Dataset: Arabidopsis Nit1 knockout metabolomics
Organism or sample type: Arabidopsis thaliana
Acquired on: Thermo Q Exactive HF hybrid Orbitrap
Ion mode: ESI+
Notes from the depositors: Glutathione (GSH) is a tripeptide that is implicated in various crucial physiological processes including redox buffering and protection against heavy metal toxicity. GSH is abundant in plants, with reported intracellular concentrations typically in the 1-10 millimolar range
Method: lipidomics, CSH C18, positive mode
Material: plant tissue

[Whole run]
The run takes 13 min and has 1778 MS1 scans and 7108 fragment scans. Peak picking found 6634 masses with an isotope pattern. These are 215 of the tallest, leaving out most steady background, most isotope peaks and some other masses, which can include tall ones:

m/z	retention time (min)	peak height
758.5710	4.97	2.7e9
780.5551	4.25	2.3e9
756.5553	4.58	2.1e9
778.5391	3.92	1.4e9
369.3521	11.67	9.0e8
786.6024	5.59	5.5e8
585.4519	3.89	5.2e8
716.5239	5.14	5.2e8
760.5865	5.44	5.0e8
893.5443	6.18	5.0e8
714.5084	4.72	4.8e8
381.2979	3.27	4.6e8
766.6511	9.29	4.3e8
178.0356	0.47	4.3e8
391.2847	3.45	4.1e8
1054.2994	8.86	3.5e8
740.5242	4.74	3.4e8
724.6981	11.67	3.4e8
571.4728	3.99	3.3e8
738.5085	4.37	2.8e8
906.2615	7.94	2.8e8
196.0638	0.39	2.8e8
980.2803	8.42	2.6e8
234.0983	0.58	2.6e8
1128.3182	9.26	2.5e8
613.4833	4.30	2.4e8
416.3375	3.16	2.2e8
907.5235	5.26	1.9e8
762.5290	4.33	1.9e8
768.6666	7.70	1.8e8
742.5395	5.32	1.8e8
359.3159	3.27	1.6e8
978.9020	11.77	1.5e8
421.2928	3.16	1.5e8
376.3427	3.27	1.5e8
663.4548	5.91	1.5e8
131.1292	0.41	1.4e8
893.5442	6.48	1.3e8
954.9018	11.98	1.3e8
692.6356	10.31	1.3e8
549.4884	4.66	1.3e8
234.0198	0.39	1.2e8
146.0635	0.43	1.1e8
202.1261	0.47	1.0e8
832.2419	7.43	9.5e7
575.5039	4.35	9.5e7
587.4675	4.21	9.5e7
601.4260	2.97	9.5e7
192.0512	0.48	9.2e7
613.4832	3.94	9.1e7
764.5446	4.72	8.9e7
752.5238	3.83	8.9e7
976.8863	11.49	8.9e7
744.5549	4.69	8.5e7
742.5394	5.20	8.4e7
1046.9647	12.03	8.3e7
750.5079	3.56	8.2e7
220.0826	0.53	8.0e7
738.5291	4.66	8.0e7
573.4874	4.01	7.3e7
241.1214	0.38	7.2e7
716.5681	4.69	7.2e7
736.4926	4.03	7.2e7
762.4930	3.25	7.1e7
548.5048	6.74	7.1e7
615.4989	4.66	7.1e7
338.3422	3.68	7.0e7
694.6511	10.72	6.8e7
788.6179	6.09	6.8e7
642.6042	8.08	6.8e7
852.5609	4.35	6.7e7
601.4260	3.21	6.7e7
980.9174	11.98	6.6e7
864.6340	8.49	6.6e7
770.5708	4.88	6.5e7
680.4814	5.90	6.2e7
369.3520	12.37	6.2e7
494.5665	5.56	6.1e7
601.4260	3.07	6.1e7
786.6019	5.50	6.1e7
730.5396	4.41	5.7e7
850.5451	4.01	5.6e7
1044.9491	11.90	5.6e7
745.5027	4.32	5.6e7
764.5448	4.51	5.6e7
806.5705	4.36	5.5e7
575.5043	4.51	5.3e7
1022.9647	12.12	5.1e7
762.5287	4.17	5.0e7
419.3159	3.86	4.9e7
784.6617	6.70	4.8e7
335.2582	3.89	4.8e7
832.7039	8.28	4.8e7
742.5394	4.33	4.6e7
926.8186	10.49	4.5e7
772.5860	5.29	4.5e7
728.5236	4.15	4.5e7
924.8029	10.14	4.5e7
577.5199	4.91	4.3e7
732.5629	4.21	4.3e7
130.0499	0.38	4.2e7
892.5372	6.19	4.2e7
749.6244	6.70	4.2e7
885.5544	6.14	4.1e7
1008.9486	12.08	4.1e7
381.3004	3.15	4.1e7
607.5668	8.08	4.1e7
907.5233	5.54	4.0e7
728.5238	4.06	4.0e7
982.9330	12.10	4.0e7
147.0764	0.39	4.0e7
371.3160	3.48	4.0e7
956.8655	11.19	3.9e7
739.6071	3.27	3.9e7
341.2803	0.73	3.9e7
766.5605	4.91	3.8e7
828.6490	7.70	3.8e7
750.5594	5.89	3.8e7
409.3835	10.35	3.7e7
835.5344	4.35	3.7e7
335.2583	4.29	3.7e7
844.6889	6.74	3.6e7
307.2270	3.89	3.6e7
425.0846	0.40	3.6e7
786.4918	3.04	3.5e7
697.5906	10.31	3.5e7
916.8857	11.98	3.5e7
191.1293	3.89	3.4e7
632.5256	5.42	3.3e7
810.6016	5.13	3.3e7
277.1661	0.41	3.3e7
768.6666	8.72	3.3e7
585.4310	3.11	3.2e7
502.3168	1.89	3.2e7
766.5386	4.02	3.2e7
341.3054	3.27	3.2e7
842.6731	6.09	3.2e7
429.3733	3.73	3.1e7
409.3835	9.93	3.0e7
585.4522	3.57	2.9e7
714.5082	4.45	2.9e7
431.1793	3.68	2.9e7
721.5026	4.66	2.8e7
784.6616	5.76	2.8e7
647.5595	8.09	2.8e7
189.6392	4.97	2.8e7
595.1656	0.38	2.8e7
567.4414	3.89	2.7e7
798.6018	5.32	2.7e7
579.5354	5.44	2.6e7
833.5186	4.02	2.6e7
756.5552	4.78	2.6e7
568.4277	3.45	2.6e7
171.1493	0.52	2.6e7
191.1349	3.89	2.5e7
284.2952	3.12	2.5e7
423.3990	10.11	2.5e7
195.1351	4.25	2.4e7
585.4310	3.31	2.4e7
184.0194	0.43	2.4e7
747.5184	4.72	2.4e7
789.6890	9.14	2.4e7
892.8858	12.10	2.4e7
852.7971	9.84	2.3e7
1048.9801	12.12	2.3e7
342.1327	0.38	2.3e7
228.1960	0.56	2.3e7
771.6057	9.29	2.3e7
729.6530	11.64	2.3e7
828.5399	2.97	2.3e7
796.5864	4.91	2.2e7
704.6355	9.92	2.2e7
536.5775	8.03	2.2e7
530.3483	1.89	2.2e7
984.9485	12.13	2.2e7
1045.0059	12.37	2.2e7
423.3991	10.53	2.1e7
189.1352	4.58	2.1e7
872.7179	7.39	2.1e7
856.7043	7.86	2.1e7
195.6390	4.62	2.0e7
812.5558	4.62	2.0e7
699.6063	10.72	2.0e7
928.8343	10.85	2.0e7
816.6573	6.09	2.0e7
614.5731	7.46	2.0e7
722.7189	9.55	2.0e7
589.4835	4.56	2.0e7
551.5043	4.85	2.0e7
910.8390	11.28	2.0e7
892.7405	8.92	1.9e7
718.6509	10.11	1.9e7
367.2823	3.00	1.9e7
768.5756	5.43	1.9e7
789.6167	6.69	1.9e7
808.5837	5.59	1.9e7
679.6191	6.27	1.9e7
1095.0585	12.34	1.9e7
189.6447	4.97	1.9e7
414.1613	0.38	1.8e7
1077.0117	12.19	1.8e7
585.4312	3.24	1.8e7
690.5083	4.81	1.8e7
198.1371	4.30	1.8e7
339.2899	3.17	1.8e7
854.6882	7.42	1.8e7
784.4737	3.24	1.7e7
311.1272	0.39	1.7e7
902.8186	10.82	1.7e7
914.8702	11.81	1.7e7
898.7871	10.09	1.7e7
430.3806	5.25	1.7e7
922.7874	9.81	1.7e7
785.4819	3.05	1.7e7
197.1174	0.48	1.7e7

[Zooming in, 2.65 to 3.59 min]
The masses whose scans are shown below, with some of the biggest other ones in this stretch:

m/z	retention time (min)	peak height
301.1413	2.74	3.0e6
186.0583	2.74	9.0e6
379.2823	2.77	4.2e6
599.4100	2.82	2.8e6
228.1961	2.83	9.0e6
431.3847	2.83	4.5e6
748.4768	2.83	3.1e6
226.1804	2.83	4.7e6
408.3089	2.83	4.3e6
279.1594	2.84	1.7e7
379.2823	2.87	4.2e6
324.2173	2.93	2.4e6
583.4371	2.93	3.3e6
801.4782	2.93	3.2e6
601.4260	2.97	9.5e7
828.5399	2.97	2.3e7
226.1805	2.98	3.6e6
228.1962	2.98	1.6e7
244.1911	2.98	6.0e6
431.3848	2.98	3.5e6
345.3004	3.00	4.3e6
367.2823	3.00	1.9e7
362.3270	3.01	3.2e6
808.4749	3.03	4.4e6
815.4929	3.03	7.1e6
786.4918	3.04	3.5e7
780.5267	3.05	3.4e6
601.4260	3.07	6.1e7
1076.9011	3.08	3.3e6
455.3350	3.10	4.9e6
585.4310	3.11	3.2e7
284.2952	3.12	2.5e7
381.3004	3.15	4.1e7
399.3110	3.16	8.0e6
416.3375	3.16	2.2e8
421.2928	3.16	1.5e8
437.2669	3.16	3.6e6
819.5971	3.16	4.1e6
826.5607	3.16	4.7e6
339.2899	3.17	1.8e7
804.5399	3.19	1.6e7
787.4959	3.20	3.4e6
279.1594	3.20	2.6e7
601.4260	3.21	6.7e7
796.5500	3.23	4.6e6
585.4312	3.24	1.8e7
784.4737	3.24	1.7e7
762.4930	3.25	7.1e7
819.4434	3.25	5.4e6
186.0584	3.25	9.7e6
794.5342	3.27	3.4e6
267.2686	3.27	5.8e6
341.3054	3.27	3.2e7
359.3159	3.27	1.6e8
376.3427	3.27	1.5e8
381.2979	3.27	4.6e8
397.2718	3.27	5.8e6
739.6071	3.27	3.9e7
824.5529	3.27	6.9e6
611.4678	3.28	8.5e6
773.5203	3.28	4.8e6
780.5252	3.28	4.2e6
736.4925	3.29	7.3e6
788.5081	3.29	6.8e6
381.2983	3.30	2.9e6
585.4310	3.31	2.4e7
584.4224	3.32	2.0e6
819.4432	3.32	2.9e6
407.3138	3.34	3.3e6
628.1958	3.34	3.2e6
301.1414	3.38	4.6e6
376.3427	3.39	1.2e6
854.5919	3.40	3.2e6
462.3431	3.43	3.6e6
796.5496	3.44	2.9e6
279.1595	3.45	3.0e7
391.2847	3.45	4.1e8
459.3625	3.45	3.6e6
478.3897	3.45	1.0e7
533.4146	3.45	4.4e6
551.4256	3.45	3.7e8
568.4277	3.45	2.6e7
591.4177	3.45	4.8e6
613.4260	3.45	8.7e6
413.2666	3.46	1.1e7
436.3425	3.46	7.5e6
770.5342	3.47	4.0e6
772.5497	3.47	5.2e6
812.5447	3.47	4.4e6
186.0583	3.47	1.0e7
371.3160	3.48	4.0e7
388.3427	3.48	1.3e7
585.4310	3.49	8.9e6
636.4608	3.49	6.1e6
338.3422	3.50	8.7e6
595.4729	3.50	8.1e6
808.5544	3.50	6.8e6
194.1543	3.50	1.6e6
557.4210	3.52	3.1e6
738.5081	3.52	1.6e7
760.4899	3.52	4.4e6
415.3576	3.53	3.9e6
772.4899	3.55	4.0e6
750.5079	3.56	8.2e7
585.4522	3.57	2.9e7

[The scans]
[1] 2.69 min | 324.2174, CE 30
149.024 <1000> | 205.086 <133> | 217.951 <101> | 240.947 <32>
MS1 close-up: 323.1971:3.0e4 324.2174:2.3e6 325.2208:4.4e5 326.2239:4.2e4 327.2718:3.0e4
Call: Ion C18H30NO4+, likely [M+NH4]+ of C18H26O4; structure open. Estimated probability 0.96. Class: Benzene and substituted derivatives.
Peak assignments:
- 149.024 C8H5O3+
Structure candidates for C18H26O4 [M+NH4]+, most likely first:
- 1-O-butyl 2-O-hexyl benzene-1,2-dicarboxylate, CCCCCCOC(=O)c1ccccc1C(=O)OCCCC 0.13
- something else 0.87

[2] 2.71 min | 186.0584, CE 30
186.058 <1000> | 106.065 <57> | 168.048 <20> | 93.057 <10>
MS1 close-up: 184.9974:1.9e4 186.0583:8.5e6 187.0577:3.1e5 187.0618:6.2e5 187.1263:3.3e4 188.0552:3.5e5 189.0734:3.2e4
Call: Ion formula probably C8H12NO2S+. This spectrum alone may not be enough to confirm it. Estimated probability 0.73.
Peak assignments:
- 186.058 C8H12NO2S+ precursor
- 168.048 C8H10NOS+ (loss of H2O)
- 106.065 C7H8N+ (loss of CH4O2S)
- 93.057 C6H7N+•

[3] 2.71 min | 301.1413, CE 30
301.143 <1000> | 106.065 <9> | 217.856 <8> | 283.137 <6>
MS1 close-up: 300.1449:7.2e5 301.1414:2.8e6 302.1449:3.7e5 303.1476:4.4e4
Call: The ion is C16H22NaO4+. Another ion of the same compound would help confirm this.

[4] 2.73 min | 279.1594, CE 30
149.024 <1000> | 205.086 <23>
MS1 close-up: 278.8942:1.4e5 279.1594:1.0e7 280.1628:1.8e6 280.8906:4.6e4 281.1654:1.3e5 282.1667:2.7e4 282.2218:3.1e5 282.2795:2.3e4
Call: Tentatively Dibutyl phthalate, CCCCOC(=O)c1ccccc1C(=O)OCCCC or a related isomer (C16H22O4, [M+H]+). Estimated probability 0.57.
Peak assignments:
- 149.024 C8H5O3+
Structure candidates for C16H22O4 [M+H]+, most likely first:
- Dibutyl phthalate, CCCCOC(=O)c1ccccc1C(=O)OCCCC 0.44
- Diisobutyl phthalate, CC(C)COC(=O)c1ccccc1C(=O)OCC(C)C 0.05
- Octyl hydrogen phthalate, CCCCCCCCOC(=O)c1ccccc1C(=O)O 0.05
- Butyl isobutyl phthalate, CCCCOC(=O)c1ccccc1C(=O)OCC(C)C 0.04
- something else 0.42

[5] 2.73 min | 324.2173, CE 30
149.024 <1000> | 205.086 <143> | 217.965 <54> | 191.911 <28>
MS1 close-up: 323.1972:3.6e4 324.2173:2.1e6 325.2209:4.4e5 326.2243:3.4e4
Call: Ion C18H30NO4+, likely [M+NH4]+ of C18H26O4; structure open. Estimated probability 0.96. Class: Benzene and substituted derivatives.
Peak assignments:
- 149.024 C8H5O3+
Structure candidates for C18H26O4 [M+NH4]+, most likely first:
- 1-O-butyl 2-O-hexyl benzene-1,2-dicarboxylate, CCCCCCOC(=O)c1ccccc1C(=O)OCCCC 0.13
- something else 0.87

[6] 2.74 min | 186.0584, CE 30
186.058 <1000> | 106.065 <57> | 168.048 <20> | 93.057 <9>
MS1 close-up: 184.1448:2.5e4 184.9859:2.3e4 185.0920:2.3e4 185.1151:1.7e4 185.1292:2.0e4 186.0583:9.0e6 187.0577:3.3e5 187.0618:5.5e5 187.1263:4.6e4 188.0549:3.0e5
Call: Ion formula probably C8H12NO2S+. This spectrum alone may not be enough to confirm it. Estimated probability 0.73.
Peak assignments:
- 186.058 C8H12NO2S+ precursor
- 168.048 C8H10NOS+ (loss of H2O)
- 106.065 C7H8N+ (loss of CH4O2S)
- 93.057 C6H7N+•

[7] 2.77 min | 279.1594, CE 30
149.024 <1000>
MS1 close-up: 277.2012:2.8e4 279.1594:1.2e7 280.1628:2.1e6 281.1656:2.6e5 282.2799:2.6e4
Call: Tentatively Dibutyl phthalate, CCCCOC(=O)c1ccccc1C(=O)OCCCC or a related isomer (C16H22O4, [M+H]+). Estimated probability 0.61.
Peak assignments:
- 149.024 C8H5O3+
Structure candidates for C16H22O4 [M+H]+, most likely first:
- Dibutyl phthalate, CCCCOC(=O)c1ccccc1C(=O)OCCCC 0.44
- Diisobutyl phthalate, CC(C)COC(=O)c1ccccc1C(=O)OCC(C)C 0.06
- Octyl hydrogen phthalate, CCCCCCCCOC(=O)c1ccccc1C(=O)O 0.05
- something else 0.45

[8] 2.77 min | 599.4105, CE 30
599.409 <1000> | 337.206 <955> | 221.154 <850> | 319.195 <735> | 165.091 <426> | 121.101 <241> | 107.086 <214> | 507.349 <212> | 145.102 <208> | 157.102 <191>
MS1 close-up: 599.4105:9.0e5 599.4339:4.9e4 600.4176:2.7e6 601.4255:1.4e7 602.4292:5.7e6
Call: Small ions: 165.091 C10H13O2+, 157.102 C12H13+, 145.102 C11H13+, 107.086 C8H11+.

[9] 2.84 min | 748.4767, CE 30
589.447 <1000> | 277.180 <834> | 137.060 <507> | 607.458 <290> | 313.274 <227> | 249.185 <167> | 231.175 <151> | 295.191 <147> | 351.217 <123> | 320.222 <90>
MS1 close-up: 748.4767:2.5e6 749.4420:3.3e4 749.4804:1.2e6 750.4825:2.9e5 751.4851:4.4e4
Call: Ion formula probably C38H71NO11P+. Estimated probability 0.52.
Peak assignments:
- 607.458 C36H63O7+
- 589.447 C36H61O6+
- 351.217 C20H31O5+
- 320.222 C19H30NO3+
- 313.274 C19H37O3+
- 295.191 C17H27O4+
- 277.180 C17H25O3+
- 249.185 C16H25O2+
- 231.175 C16H23O+
- 137.060 C8H9O2+

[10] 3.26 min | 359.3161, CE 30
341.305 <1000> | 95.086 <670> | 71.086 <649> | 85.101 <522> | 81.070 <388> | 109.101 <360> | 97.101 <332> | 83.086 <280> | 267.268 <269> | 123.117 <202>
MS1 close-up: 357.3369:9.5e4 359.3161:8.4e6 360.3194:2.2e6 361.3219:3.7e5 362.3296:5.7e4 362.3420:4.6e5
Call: C21H42O4, [M+H]+: MG 18:0 or an isomer (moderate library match). The spectrum gives chain length, not branching or attachment site.
Peak assignments:
- 341.305 C21H41O3+ (loss of H2O)
- 267.268 C18H35O+ (loss of C3H8O3)
- 123.117 C9H15+
- 109.101 C8H13+
- 97.101 C7H13+
- 95.086 C7H11+
- 85.101 C6H13+
- 83.086 C6H11+
- 81.070 C6H9+
- 71.086 C5H11+

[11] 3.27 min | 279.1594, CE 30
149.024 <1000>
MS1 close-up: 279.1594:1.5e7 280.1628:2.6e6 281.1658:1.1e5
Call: Tentatively Dibutyl phthalate, CCCCOC(=O)c1ccccc1C(=O)OCCCC or a related isomer (C16H22O4, [M+H]+). Estimated probability 0.61.
Peak assignments:
- 149.024 C8H5O3+
Structure candidates for C16H22O4 [M+H]+, most likely first:
- Dibutyl phthalate, CCCCOC(=O)c1ccccc1C(=O)OCCCC 0.44
- Diisobutyl phthalate, CC(C)COC(=O)c1ccccc1C(=O)OCC(C)C 0.06
- Octyl hydrogen phthalate, CCCCCCCCOC(=O)c1ccccc1C(=O)O 0.05
- something else 0.45

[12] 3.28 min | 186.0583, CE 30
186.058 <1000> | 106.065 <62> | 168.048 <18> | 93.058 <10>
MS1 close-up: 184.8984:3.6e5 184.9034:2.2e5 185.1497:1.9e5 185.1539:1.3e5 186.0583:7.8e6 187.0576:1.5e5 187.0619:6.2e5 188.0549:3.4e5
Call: Ion formula probably C8H12NO2S+. This spectrum alone may not be enough to confirm it. Estimated probability 0.58.
Peak assignments:
- 186.058 C8H12NO2S+ precursor
- 168.048 C8H10NOS+ (loss of H2O)
- 106.065 C7H8N+ (loss of CH4O2S)
- 93.058 C6H7N+•

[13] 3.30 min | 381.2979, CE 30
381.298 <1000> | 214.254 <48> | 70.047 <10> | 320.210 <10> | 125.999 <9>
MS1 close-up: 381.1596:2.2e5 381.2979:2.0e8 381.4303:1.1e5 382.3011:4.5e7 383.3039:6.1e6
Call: Comes out with scan 10, and together they fit one molecule, C21H42O4, as [M+H]+ there and [M+Na]+ here. So this ion is probably C21H42NaO4+.

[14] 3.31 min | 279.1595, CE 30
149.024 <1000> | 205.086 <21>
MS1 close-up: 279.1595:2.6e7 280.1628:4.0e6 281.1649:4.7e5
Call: Tentatively Dibutyl phthalate, CCCCOC(=O)c1ccccc1C(=O)OCCCC or a related isomer (C16H22O4, [M+H]+). Estimated probability 0.58.
Peak assignments:
- 149.024 C8H5O3+
Structure candidates for C16H22O4 [M+H]+, most likely first:
- Dibutyl phthalate, CCCCOC(=O)c1ccccc1C(=O)OCCCC 0.44
- Diisobutyl phthalate, CC(C)COC(=O)c1ccccc1C(=O)OCC(C)C 0.06
- Octyl hydrogen phthalate, CCCCCCCCOC(=O)c1ccccc1C(=O)O 0.05
- something else 0.45

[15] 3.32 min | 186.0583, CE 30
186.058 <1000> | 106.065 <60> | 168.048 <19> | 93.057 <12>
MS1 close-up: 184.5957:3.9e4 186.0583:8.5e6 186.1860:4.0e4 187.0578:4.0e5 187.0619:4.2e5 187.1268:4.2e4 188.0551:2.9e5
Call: Ion formula probably C8H12NO2S+. This spectrum alone may not be enough to confirm it. Estimated probability 0.72.
Peak assignments:
- 186.058 C8H12NO2S+ precursor
- 168.048 C8H10NOS+ (loss of H2O)
- 106.065 C7H8N+ (loss of CH4O2S)
- 93.057 C6H7N+•

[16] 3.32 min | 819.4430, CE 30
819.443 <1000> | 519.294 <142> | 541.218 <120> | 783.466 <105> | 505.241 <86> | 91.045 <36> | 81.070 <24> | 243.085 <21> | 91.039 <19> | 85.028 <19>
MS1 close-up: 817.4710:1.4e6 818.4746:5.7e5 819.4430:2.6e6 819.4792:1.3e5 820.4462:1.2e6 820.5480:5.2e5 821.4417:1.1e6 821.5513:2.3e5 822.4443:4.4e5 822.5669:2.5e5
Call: Mass differences fit HCl to 783.466. Small ions: 91.039 C3H7O3+, 85.028 C4H5O2+, 81.070 C6H9+.

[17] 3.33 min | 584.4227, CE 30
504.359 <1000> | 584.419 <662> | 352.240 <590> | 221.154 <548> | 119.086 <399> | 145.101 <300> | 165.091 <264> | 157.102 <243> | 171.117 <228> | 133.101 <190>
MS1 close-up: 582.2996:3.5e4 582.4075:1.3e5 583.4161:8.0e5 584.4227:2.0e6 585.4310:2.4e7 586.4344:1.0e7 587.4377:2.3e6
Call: Small ions: 171.117 C13H15+, 157.102 C12H13+, 145.101 C11H13+, 133.101 C10H13+, 119.086 C9H11+.

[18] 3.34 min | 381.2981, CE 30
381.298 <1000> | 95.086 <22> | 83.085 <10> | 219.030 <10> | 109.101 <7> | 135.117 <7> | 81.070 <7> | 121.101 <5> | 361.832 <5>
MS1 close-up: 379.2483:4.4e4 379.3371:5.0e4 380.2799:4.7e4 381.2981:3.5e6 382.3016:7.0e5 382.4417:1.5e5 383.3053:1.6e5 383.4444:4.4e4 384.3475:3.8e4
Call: Elutes with scan 10, and together they fit one molecule, C21H42O4, as [M+H]+ there and [M+Na]+ here. Probably MG 18:0, C21H42O4, as [M+Na]+. Another ion of the same compound would help confirm this. Estimated probability 0.73.
Peak assignments:
- 381.298 C21H42NaO4+ precursor
- 135.117 C10H15+
- 109.101 C8H13+
- 95.086 C7H11+
- 83.085 C6H11+
- 81.070 C6H9+

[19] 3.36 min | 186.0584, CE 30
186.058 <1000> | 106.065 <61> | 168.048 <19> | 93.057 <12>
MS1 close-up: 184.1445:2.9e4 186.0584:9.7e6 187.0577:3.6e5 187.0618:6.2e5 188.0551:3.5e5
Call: Ion formula probably C8H12NO2S+. This spectrum alone may not be enough to confirm it. Estimated probability 0.73.
Peak assignments:
- 186.058 C8H12NO2S+ precursor
- 168.048 C8H10NOS+ (loss of H2O)
- 106.065 C7H8N+ (loss of CH4O2S)
- 93.057 C6H7N+•

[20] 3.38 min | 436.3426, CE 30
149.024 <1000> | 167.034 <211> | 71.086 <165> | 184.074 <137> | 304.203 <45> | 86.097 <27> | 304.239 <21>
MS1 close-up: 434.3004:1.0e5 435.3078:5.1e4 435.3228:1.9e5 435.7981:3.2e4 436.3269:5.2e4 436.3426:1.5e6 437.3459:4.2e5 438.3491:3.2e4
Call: Ion C26H46NO4+, likely [M+NH4]+ of C26H42O4; structure open. Estimated probability 0.92.
Peak assignments:
- 167.034 C8H7O4+
- 149.024 C8H5O3+
- 71.086 C5H11+
Structure candidates for C26H42O4 [M+NH4]+, most likely first:
- Dinonyl phthalate, CCCCCCCCCOC(=O)c1ccccc1C(=O)OCCCCCCCCC 0.11
- Octyl decyl phthalate, CCCCCCCCCCOC(=O)c1ccccc1C(=O)OCCCCCCCC 0.05
- 1-O-heptyl 2-O-undecyl benzene-1,2-dicarboxylate, CCCCCCCCCCCOC(=O)c1ccccc1C(=O)OCCCCCCC 0.04
- bis(2-ethylheptyl) benzene-1,2-dicarboxylate, CCCCCC(CC)COC(=O)c1ccccc1C(=O)OCC(CC)CCCCC 0.03
- something else 0.77

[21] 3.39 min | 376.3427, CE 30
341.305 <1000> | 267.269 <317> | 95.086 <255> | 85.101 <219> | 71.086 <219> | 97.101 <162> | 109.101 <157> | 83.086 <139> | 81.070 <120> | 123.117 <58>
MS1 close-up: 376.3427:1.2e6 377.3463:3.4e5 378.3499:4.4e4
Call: Probably MG 18:0, C21H42O4, as [M+NH4]+. Estimated probability 0.71.
Peak assignments:
- 341.305 C21H41O3+ (loss of H2O + NH3)
- 267.269 C18H35O+
- 123.117 C9H15+
- 109.101 C8H13+
- 97.101 C7H13+
- 95.086 C7H11+
- 85.101 C6H13+
- 83.086 C6H11+
- 81.070 C6H9+
- 71.086 C5H11+

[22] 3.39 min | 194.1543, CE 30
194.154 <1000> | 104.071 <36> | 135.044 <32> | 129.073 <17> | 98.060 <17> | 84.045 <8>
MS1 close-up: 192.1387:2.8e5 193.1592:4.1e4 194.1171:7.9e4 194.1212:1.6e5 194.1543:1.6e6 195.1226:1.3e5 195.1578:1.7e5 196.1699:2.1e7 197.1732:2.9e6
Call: Ion formula probably C12H20NO+. This spectrum alone may not be enough to confirm it.

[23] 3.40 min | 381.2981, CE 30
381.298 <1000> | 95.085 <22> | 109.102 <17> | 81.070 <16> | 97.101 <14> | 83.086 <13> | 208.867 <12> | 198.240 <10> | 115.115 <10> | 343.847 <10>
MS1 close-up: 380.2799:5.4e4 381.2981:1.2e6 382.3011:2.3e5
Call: Probably MG 18:0, C21H42O4, as [M+Na]+. Another ion of the same compound would help confirm this. Estimated probability 0.73.
Peak assignments:
- 381.298 C21H42NaO4+ precursor
- 109.102 C8H13+
- 97.101 C7H13+
- 95.085 C7H11+
- 83.086 C6H11+
- 81.070 C6H9+

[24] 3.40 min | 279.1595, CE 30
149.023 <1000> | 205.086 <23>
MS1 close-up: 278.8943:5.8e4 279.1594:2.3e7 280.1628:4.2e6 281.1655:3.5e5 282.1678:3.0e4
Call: Tentatively Dibutyl phthalate, CCCCOC(=O)c1ccccc1C(=O)OCCCC or a related isomer (C16H22O4, [M+H]+). Estimated probability 0.57.
Peak assignments:
- 149.023 C8H5O3+
Structure candidates for C16H22O4 [M+H]+, most likely first:
- Dibutyl phthalate, CCCCOC(=O)c1ccccc1C(=O)OCCCC 0.44
- Diisobutyl phthalate, CC(C)COC(=O)c1ccccc1C(=O)OCC(C)C 0.06
- Octyl hydrogen phthalate, CCCCCCCCOC(=O)c1ccccc1C(=O)O 0.05
- something else 0.45

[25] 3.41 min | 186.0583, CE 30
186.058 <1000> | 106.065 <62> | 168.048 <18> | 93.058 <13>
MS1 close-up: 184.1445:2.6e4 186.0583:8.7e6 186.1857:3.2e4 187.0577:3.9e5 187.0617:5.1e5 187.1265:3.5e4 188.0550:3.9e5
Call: Ion formula probably C8H12NO2S+. This spectrum alone may not be enough to confirm it. Estimated probability 0.67.
Peak assignments:
- 186.058 C8H12NO2S+ precursor
- 168.048 C8H10NOS+ (loss of H2O)
- 106.065 C7H8N+ (loss of CH4O2S)
- 93.058 C6H7N+•

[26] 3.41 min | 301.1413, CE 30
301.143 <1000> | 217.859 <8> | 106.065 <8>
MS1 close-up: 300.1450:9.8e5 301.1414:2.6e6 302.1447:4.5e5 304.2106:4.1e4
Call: The ion is C16H22NaO4+. Another ion of the same compound would help confirm this.

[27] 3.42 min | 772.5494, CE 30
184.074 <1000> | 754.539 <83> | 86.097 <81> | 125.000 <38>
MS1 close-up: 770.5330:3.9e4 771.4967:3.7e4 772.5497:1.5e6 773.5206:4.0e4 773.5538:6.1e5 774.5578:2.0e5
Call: Probably PC 34:3;O, C42H78NO9P, as [M+H]+. Estimated probability 0.86.
Peak assignments:
- 754.539 C42H77NO8P+ (loss of H2O)
- 184.074 C5H15NO4P+
- 86.097 C5H12N+

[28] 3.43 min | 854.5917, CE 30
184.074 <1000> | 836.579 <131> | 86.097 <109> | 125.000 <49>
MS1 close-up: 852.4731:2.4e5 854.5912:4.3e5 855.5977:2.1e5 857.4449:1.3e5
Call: Mass differences fit H2O to 836.579. Small ions: 86.097 C5H12N+.

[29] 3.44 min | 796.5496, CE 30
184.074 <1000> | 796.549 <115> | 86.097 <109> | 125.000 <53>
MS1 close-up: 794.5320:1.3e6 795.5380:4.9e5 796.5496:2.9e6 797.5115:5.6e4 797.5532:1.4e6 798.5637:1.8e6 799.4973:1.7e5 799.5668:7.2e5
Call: Ion C44H79NO9P+, likely [M+H]+ of C44H78NO9P; structure open. Estimated probability 0.80.
Peak assignments:
- 796.549 C44H79NO9P+ precursor
- 184.074 C5H15NO4P+
- 125.000 C2H6O4P+
- 86.097 C5H12N+

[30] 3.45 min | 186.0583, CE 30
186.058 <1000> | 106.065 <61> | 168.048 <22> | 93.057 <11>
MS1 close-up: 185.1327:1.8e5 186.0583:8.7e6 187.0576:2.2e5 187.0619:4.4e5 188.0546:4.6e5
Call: Ion formula probably C8H12NO2S+. This spectrum alone may not be enough to confirm it. Estimated probability 0.58.
Peak assignments:
- 186.058 C8H12NO2S+ precursor
- 168.048 C8H10NOS+ (loss of H2O)
- 106.065 C7H8N+ (loss of CH4O2S)
- 93.057 C6H7N+•

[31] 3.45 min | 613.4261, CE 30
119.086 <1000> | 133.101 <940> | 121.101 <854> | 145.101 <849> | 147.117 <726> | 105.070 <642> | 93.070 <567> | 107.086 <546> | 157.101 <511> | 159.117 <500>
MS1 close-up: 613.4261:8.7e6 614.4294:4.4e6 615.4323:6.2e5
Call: Ion formula probably C41H57O4+. Estimated probability 0.72.
Peak assignments:
- 159.117 C12H15+
- 157.101 C12H13+
- 147.117 C11H15+
- 145.101 C11H13+
- 133.101 C10H13+
- 119.086 C9H11+
- 107.086 C8H11+
- 105.070 C8H9+
- 93.070 C7H9+

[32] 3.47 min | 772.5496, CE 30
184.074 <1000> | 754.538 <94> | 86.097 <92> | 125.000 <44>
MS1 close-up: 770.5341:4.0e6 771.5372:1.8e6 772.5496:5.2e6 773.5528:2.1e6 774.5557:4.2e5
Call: Probably PC 34:3;O, C42H78NO9P, as [M+H]+. Estimated probability 0.87.
Peak assignments:
- 754.538 C42H77NO8P+ (loss of H2O)
- 184.074 C5H15NO4P+
- 125.000 C2H6O4P+
- 86.097 C5H12N+

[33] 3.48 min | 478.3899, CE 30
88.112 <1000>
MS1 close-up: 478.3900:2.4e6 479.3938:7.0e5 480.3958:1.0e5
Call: The ion is C29H52NO4+. Estimated probability 0.93. Class: Steroids and steroid derivatives.
Peak assignments:
- 88.112 C5H14N+

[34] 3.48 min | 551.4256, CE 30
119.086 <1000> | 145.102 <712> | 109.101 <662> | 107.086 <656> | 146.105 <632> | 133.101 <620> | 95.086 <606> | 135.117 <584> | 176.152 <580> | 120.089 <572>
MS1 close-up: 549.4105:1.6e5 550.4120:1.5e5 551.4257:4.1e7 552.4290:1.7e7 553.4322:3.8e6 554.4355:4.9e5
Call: Tentatively Zeaxanthin, CC(C=CC=C(C)C=CC1=C(C)CC(O)CC1(C)C)=CC=CC=C(C)C=CC=C(C)C=CC1=C(C)CC(O)CC1(C)C or a related isomer (C40H56O2, [M+H-H2O]+). Another ion of the same compound would help confirm this. Estimated probability 0.57.
Peak assignments:
- 145.102 C11H13+
- 135.117 C10H15+
- 133.101 C10H13+
- 119.086 C9H11+
- 109.101 C8H13+
- 107.086 C8H11+
- 95.086 C7H11+

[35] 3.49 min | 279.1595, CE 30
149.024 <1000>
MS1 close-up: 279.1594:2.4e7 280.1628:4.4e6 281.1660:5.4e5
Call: Tentatively Dibutyl phthalate, CCCCOC(=O)c1ccccc1C(=O)OCCCC or a related isomer (C16H22O4, [M+H]+). Estimated probability 0.57. Class: Benzene and substituted derivatives.
Peak assignments:
- 149.024 C8H5O3+
Structure candidates for C16H22O4 [M+H]+, most likely first:
- Dibutyl phthalate, CCCCOC(=O)c1ccccc1C(=O)OCCCC 0.44
- Diisobutyl phthalate, CC(C)COC(=O)c1ccccc1C(=O)OCC(C)C 0.06
- Octyl hydrogen phthalate, CCCCCCCCOC(=O)c1ccccc1C(=O)O 0.05
- MEHP, CCCCC(CC)COC(=O)c1ccccc1C(=O)O 0.03
- something else 0.42

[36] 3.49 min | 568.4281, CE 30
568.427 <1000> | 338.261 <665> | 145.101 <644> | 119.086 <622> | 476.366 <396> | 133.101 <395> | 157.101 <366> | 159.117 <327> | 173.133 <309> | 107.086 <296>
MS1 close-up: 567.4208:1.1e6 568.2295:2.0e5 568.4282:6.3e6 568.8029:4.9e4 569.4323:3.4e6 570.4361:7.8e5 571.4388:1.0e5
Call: Small ions: 173.133 C13H17+, 159.117 C12H15+, 157.101 C12H13+, 145.101 C11H13+, 133.101 C10H13+, 119.086 C9H11+, 107.086 C8H11+. Candidate ion formulas, none certain: C36H59NO2P+, score 0.18.

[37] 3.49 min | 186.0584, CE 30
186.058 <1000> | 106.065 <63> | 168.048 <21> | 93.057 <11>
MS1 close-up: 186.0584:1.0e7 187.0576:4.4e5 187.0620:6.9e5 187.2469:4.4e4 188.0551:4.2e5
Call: Ion formula probably C8H12NO2S+. This spectrum alone may not be enough to confirm it. Estimated probability 0.82.
Peak assignments:
- 186.058 C8H12NO2S+ precursor
- 168.048 C8H10NOS+ (loss of H2O)
- 106.065 C7H8N+ (loss of CH4O2S)
- 93.057 C6H7N+•

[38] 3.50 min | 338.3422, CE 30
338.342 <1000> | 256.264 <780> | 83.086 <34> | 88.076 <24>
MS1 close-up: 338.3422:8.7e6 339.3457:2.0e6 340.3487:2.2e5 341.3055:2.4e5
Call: Ion C22H44NO+, likely [M+H]+ of C22H43NO; structure open. Estimated probability 0.75.
Peak assignments:
- 338.342 C22H44NO+ precursor
- 256.264 C16H34NO+ (loss of C6H10)
- 83.086 C6H11+
Structure candidates for C22H43NO [M+H]+, most likely first:
- N-cyclohexylhexadecanamide, CCCCCCCCCCCCCCCC(=O)NC1CCCCC1 0.11
- something else 0.89

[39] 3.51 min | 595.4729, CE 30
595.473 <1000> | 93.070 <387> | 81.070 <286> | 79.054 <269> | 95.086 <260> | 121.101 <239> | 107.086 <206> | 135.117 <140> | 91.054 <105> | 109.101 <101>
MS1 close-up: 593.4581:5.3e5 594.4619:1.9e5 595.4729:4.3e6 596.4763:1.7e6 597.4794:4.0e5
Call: The ion is C39H63O4+. Estimated probability 1.00.
Peak assignments:
- 595.473 C39H63O4+ precursor
- 135.117 C10H15+
- 109.101 C8H13+
- 107.086 C8H11+
- 95.086 C7H11+
- 93.070 C7H9+
- 91.054 C7H7+
- 81.070 C6H9+
- 79.054 C6H7+

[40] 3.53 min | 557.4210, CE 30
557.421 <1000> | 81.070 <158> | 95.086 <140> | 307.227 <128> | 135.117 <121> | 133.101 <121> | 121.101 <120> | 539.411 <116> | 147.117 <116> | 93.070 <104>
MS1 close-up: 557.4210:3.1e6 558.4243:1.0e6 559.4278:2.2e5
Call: The ion is C35H57O5+. Estimated probability 0.98.
Peak assignments:
- 557.421 C35H57O5+ precursor
- 539.411 C35H55O4+ (loss of H2O)
- 307.227 C19H31O3+
- 147.117 C11H15+
- 135.117 C10H15+
- 133.101 C10H13+
- 95.086 C7H11+
- 93.070 C7H9+
- 81.070 C6H9+

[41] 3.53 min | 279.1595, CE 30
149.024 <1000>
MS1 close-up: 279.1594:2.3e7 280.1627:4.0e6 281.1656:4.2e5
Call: Tentatively Dibutyl phthalate, CCCCOC(=O)c1ccccc1C(=O)OCCCC or a related isomer (C16H22O4, [M+H]+). Estimated probability 0.57. Class: Benzene and substituted derivatives.
Peak assignments:
- 149.024 C8H5O3+
Structure candidates for C16H22O4 [M+H]+, most likely first:
- Dibutyl phthalate, CCCCOC(=O)c1ccccc1C(=O)OCCCC 0.44
- Diisobutyl phthalate, CC(C)COC(=O)c1ccccc1C(=O)OCC(C)C 0.05
- Octyl hydrogen phthalate, CCCCCCCCOC(=O)c1ccccc1C(=O)O 0.05
- something else 0.46

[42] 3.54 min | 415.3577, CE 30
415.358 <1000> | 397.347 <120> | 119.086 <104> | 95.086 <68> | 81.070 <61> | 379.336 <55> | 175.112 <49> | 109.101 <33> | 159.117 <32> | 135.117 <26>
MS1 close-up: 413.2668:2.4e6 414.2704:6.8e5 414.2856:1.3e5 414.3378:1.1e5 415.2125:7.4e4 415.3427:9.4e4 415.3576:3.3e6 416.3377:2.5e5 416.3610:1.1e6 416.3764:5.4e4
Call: Ion C28H47O2+, likely [M+H]+ of C28H46O2; structure open. Estimated probability 0.83.
Peak assignments:
- 415.358 C28H47O2+ precursor
- 397.347 C28H45O+ (loss of H2O)
- 379.336 C28H43+ (loss of 2 H2O)
- 175.112 C12H15O+
- 159.117 C12H15+
- 135.117 C10H15+
- 119.086 C9H11+
- 109.101 C8H13+
- 95.086 C7H11+
- 81.070 C6H9+
Structure candidates for C28H46O2 [M+H]+, most likely first:
- 7-Ketocampesterol, CC(C)C(C)CCC(C)C1CCC2C3C(=O)C=C4CC(O)CCC4(C)C3CCC12C 0.12
- CC(C)C(C)CCC(C)C1CCC2C3C(C=O)=C4CC(O)CCC4(C)C3CCC12C 0.10
- 5a-Campestan-3,6-dion, CC(C)C(C)CCC(C)C1CCC2C3CC(=O)C4CC(=O)CCC4(C)C3CCC12C 0.04
- CCC(CCCC1CCC2C3C(=O)C=C4CC(O)CCC4(C)C3CCC12C)C(C)C 0.04
- CC(CCCC(C)(C)C)C1CCC2C3C(=O)C=C4CC(O)CCC4(C)C3CCC12C 0.03
- something else 0.67

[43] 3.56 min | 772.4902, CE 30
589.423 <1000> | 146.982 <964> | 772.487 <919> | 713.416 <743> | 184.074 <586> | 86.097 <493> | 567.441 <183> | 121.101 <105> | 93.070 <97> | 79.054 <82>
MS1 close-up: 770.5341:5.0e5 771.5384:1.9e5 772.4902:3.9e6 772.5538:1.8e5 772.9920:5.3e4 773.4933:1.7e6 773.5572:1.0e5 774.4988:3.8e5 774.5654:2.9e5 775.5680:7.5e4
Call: Ion C42H72NNaO8P+, likely [M+Na]+ of C42H72NO8P; structure open. Estimated probability 0.99.
Peak assignments:
- 772.487 C42H72NNaO8P+ precursor
- 713.416 C39H63NaO8P+ (loss of C3H9N)
- 567.441 C37H59O4+
- 146.982 C2H5NaO4P+
- 93.070 C7H9+
- 86.097 C5H12N+
- 79.054 C6H7+

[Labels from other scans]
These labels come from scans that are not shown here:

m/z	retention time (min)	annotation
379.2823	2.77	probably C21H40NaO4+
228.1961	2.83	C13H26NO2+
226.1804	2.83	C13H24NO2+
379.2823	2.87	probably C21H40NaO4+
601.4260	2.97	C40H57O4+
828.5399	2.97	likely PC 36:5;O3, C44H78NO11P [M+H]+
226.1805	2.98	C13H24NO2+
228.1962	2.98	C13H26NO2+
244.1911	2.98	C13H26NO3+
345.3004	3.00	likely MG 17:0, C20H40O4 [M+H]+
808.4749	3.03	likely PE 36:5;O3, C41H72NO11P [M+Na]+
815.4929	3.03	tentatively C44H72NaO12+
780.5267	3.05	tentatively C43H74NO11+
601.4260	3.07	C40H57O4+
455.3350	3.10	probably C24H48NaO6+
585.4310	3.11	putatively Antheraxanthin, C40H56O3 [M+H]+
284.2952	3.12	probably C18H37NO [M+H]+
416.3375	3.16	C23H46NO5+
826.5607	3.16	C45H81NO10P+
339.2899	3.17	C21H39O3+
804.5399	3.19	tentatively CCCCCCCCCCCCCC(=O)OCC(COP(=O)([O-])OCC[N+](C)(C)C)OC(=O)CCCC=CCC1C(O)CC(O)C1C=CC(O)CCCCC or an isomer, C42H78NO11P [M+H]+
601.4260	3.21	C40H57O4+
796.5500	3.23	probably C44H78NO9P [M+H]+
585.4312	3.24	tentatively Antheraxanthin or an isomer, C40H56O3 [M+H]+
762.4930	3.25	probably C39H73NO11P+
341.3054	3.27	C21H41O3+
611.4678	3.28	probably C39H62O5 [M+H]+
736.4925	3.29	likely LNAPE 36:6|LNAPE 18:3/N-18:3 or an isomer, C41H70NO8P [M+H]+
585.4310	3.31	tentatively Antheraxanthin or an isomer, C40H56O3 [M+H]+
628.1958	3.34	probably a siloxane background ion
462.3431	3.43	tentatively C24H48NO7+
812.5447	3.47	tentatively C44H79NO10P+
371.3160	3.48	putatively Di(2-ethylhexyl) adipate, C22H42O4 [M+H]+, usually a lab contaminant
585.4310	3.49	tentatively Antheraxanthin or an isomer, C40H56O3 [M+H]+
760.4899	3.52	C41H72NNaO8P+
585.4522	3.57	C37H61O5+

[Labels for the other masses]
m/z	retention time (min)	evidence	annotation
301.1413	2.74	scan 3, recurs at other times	probably C16H22NaO4+ (perhaps background, or a peak's tail)
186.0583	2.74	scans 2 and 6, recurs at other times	tentatively C8H12NO2S+ (perhaps background, or a peak's tail)
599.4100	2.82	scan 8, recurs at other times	unknown (perhaps background, or a peak's tail)
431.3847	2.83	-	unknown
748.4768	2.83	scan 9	tentatively C38H71NO11P+
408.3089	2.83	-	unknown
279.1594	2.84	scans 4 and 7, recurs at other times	tentatively Dibutyl phthalate or an isomer, C16H22O4 [M+H]+, usually a lab contaminant (perhaps background, or a peak's tail)
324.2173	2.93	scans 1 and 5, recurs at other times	probably C18H26O4 [M+NH4]+ (perhaps background, or a peak's tail)
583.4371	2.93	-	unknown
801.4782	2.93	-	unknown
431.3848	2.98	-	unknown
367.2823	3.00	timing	probably [M+Na]+ of the molecule that gives 345.3004 (likely MG 17:0)
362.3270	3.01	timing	probably [M+NH4]+ of the molecule that gives 345.3004 (likely MG 17:0)
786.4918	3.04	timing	probably [M+H]+ of the molecule that gives 808.4749 (likely PE 36:5;O3)
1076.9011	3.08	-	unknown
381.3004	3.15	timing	probably [M+H-H2O]+ of the molecule that gives 416.3375 (C23H42O5)
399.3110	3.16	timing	probably [M+H]+ of the molecule that gives 416.3375 (C23H42O5)
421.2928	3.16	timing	probably [M+Na]+ of the molecule that gives 416.3375 (C23H42O5)
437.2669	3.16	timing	probably [M+K]+ of the molecule that gives 416.3375 (C23H42O5)
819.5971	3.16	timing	probably [2M+Na]+ of the molecule that gives 416.3375 (C23H42O5)
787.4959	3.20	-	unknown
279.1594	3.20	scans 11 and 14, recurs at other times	tentatively Dibutyl phthalate or an isomer, C16H22O4 [M+H]+, usually a lab contaminant (perhaps background, or a peak's tail)
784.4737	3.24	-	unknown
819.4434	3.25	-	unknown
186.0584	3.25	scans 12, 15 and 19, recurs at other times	tentatively C8H12NO2S+ (perhaps background, or a peak's tail)
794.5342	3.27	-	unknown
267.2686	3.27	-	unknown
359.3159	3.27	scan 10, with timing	probably [M+H]+ of the molecule that gives 381.2979 (likely MG 18:0)
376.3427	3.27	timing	probably [M+NH4]+ of the molecule that gives 381.2979 (likely MG 18:0)
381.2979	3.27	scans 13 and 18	likely MG 18:0, C21H42O4 [M+Na]+
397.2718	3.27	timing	probably [M+K]+ of the molecule that gives 381.2979 (likely MG 18:0)
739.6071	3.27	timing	probably [2M+Na]+ of the molecule that gives 381.2979 (likely MG 18:0)
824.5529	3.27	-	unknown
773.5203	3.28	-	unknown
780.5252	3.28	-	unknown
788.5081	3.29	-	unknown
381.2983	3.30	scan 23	likely MG 18:0, C21H42O4 [M+Na]+
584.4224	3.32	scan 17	unknown
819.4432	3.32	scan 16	unknown
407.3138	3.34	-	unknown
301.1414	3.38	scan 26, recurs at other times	probably C16H22NaO4+ (perhaps background, or a peak's tail)
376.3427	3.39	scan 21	likely MG 18:0, C21H42O4 [M+NH4]+
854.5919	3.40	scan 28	unknown
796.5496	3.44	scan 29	probably C44H78NO9P [M+H]+
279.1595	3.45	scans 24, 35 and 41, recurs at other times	tentatively Dibutyl phthalate or an isomer, C16H22O4 [M+H]+, usually a lab contaminant (perhaps background, or a peak's tail)
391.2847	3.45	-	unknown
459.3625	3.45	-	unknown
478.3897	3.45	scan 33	C29H52NO4+
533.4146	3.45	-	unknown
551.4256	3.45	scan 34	tentatively Zeaxanthin or an isomer, C40H56O2 [M+H-H2O]+
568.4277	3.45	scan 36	unknown
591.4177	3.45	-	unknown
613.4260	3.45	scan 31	tentatively C41H57O4+
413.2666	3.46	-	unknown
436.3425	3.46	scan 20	probably C26H42O4 [M+NH4]+
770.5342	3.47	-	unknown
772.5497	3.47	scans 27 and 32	likely PC 34:3;O, C42H78NO9P [M+H]+
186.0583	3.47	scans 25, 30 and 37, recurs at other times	tentatively C8H12NO2S+ (perhaps background, or a peak's tail)
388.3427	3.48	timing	probably [M+NH4]+ of the molecule that gives 371.3160 (putatively Di(2-ethylhexyl) adipate), usually a lab contaminant
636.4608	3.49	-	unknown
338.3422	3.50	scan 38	probably C22H43NO [M+H]+
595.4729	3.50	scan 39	C39H63O4+
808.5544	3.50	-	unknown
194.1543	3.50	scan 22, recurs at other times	tentatively C12H20NO+ (perhaps background, or a peak's tail)
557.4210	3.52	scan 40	C35H57O5+
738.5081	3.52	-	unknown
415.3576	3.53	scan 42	probably C28H46O2 [M+H]+
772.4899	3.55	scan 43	probably C42H72NO8P [M+Na]+
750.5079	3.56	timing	probably [M+H]+ of the molecule that gives 772.4899 (C42H72NO8P)

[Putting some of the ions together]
- At 3.00 min, 3 masses probably come from one molecule, likely MG 17:0 (C20H40O4): 345.3004 [M+H]+, 367.2823 [M+Na]+ and 362.3270 [M+NH4]+.
- At 3.03 min, 2 masses probably come from one molecule, likely PE 36:5;O3 (C41H72NO11P): 808.4749 [M+Na]+ and 786.4918 [M+H]+.
- At 3.16 min, 6 masses probably come from one molecule, C23H42O5: 416.3375 [M+NH4]+, 399.3110 [M+H]+, 421.2928 [M+Na]+, 437.2669 [M+K]+, 381.3004 [M+H-H2O]+ and 819.5971 [2M+Na]+.
- At 3.27 min, 5 masses probably come from one molecule, likely MG 18:0 (C21H42O4): 381.2979 [M+Na]+, 359.3159 [M+H]+, 376.3427 [M+NH4]+, 397.2718 [M+K]+ and 739.6071 [2M+Na]+.
- At 3.48 min, 2 masses probably come from one molecule, putatively Di(2-ethylhexyl) adipate (C22H42O4), usually a lab contaminant: 371.3160 [M+H]+ and 388.3427 [M+NH4]+.
- At 3.55 min, 2 masses probably come from one molecule, C42H72NO8P: 772.4899 [M+Na]+ and 750.5079 [M+H]+.